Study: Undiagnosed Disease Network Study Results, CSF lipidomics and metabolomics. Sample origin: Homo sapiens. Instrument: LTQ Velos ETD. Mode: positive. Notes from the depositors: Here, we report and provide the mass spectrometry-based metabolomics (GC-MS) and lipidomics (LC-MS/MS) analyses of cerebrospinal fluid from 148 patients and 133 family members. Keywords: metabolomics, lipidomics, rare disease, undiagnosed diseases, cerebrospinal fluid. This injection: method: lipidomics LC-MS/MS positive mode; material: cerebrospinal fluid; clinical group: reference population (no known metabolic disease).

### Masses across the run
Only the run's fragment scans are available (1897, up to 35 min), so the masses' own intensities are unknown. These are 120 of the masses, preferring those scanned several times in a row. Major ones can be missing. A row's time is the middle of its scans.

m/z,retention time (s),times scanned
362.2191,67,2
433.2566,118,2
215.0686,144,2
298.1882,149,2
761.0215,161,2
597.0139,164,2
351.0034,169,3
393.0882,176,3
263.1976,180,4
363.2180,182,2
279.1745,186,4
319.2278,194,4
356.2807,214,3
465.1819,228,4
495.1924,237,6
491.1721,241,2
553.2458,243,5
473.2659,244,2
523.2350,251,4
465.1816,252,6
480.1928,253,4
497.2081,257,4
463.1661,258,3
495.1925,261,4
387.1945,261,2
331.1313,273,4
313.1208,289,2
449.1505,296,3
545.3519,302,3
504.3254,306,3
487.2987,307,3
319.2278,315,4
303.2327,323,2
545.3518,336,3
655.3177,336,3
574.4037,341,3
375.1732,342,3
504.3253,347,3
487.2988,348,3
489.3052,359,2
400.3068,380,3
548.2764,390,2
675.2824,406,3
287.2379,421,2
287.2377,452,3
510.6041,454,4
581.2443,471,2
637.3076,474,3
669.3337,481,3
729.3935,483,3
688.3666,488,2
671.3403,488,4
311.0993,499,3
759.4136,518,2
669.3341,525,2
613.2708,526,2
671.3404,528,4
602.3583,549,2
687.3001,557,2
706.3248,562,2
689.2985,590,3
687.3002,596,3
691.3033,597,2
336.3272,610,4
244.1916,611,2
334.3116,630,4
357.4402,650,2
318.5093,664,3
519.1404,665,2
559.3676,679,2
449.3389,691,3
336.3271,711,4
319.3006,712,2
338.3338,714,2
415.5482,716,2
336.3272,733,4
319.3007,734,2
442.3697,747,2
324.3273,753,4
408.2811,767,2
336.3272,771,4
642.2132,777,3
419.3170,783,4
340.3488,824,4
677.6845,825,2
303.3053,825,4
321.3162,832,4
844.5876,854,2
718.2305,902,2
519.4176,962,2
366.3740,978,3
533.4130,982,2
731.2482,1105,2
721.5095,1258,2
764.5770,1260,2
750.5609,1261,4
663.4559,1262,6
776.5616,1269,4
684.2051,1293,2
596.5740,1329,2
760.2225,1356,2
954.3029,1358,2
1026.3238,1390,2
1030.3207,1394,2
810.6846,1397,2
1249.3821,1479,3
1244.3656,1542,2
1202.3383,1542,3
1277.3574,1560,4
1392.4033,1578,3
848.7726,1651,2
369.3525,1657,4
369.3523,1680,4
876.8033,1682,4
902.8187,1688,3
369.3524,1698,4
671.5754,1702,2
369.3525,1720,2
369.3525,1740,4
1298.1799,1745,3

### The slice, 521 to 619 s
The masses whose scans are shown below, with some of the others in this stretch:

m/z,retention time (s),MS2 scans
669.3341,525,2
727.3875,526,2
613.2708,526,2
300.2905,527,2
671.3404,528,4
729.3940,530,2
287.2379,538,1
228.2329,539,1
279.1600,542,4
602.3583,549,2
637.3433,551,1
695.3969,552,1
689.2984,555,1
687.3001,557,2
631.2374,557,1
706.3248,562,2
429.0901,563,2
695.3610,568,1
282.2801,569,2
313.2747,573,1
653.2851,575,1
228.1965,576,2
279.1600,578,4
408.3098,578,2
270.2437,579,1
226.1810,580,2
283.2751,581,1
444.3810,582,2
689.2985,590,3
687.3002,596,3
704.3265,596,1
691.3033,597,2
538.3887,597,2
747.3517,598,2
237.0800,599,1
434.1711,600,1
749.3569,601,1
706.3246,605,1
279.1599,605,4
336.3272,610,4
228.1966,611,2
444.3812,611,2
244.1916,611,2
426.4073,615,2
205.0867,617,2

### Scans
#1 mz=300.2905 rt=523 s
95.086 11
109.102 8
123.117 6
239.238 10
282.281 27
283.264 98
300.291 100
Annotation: Likely Palmitoylethanolamide, CCCCCCCCCCCCCCCC(=O)NCCO or a close isomer (C18H37NO2, [M+H]+). Class: Organonitrogen compounds.
Peak formulas, by exact mass: 95.086 = C7H11+; 109.102 = C8H13+; 123.117 = C9H15+; 239.238 = C16H31O+ (loss of C2H7NO); 282.281 = C18H36NO+ (loss of H2O); 283.264 = C18H35O2+ (loss of NH3); 300.291 = C18H38NO2+ (precursor)

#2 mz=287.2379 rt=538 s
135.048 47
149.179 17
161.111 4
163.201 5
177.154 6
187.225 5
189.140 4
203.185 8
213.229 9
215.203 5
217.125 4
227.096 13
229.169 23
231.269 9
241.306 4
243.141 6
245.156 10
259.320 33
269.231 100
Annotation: Tentative composition C20H31O+.

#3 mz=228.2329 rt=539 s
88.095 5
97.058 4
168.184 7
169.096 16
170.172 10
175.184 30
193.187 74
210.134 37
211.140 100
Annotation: The ion is C14H30NO+. This scan alone may not settle the call.

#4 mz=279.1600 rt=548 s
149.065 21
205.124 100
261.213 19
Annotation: C16H23O4+; most likely C16H22O4 as [M+H]+. No structure assigned.
Peak formulas, by exact mass: 205.124 = C13H17O2+ (loss of C3H6O2)

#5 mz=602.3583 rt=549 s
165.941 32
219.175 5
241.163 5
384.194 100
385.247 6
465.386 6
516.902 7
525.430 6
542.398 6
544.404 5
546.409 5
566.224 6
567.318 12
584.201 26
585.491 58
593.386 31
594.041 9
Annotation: The ion is C34H49N3NaO5+. This scan alone may not settle the call.

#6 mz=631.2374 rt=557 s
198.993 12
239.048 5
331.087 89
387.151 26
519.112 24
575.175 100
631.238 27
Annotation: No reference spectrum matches. Formula candidates: C36H41O6P2+, score 0.13. Mass differences fit C4H8 to 575.175.

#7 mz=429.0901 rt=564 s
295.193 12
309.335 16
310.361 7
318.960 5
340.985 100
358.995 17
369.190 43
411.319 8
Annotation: Reads as siloxane background ion. This scan alone may not settle the call.

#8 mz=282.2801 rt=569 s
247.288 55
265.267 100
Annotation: The ion is C18H36NO+. This scan alone may not settle the call. Some main peaks are unassigned, so the spectrum may be mixed.

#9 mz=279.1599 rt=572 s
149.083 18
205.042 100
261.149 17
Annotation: The ion is C16H23O4+. This scan alone may not settle the call. Some main peaks are unassigned, so the spectrum may be mixed.

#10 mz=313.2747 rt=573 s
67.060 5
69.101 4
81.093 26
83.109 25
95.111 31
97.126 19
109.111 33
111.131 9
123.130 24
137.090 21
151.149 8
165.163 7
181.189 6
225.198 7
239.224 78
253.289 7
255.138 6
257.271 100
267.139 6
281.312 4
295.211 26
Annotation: Tentative composition C19H37O3+. This scan alone may not settle the call.

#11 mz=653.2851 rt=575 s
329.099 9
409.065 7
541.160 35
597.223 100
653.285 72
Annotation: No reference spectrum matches. Formula candidates: C50H37O+, score 0.10. Mass differences fit C4H8 to 597.223.

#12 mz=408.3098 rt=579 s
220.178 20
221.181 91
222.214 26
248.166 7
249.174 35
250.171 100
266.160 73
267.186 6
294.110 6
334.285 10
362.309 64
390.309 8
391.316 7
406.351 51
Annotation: Tentative composition C22H43NNaO4+. Another ion of the same compound would help confirm this. Some main peaks are unassigned, so the spectrum may be mixed.

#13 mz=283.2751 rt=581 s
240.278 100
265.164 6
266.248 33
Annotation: Tentative composition C17H35N2O+. This scan alone may not settle the call. Some main peaks are unassigned, so the spectrum may be mixed.

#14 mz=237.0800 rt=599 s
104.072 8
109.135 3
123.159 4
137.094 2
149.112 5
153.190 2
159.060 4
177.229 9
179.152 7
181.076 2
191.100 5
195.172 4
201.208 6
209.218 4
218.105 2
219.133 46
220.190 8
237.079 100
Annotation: Tentative composition C12H14ClN2O+. This scan alone may not settle the call.

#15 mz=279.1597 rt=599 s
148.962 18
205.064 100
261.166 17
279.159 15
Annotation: The ion is C16H23O4+. This scan alone may not settle the call. Some main peaks are unassigned, so the spectrum may be mixed.

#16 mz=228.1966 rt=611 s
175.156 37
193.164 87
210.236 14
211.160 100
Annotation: Tentative composition C13H26NO2+. This scan alone may not settle the call. Some main peaks are unassigned, so the spectrum may be mixed.

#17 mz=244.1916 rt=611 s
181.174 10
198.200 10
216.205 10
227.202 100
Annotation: Tentative composition C13H26NO3+. Some main peaks are unassigned, so the spectrum may be mixed.

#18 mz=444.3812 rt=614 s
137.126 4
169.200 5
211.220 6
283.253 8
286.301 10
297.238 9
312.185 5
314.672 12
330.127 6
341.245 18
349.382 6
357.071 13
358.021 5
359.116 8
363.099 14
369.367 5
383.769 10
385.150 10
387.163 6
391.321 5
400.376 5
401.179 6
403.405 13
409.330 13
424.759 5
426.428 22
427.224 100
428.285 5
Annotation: Reads as siloxane background ion. This scan alone may not settle the call.

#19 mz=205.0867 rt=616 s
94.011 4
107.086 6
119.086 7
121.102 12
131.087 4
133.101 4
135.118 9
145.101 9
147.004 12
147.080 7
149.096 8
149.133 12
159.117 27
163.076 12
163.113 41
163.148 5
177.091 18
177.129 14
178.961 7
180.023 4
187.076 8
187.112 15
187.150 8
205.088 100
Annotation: Tentative composition C12H13O3+. This scan alone may not settle the call.

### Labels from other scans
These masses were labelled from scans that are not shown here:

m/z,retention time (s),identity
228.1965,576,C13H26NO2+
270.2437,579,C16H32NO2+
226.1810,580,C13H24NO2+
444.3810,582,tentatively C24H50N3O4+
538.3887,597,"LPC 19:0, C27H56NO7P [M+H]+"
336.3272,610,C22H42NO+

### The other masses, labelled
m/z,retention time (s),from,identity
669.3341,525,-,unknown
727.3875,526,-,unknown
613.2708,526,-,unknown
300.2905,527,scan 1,"likely Palmitoylethanolamide or an isomer, C18H37NO2 [M+H]+"
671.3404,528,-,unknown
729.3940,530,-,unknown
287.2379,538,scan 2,tentatively C20H31O+
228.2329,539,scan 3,probably C14H30NO+
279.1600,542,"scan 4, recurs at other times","probably C16H22O4 [M+H]+ (perhaps background, or a peak's tail)"
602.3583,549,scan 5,probably C34H49N3NaO5+
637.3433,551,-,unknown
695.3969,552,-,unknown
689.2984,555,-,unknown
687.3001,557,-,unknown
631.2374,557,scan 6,unknown
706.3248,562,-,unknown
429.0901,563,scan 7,probably a siloxane background ion
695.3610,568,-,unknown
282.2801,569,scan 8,probably C18H36NO+ (the spectrum may be mixed)
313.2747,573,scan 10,tentatively C19H37O3+
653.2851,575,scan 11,unknown
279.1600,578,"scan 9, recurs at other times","probably C16H23O4+ (the spectrum may be mixed) (perhaps background, or a peak's tail)"
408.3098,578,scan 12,tentatively C22H43NNaO4+ (the spectrum may be mixed)
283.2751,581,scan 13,tentatively C17H35N2O+ (the spectrum may be mixed)
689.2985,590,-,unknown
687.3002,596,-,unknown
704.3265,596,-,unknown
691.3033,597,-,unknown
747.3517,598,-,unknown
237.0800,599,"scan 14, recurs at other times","tentatively C12H14ClN2O+ (perhaps background, or a peak's tail)"
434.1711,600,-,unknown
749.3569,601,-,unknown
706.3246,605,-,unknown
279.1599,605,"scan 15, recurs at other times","probably C16H23O4+ (the spectrum may be mixed) (perhaps background, or a peak's tail)"
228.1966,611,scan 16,tentatively C13H26NO2+ (the spectrum may be mixed)
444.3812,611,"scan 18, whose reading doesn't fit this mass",unknown
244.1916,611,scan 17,tentatively C13H26NO3+ (the spectrum may be mixed)
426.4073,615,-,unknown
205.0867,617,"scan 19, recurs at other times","tentatively C12H13O3+ (perhaps background, or a peak's tail)"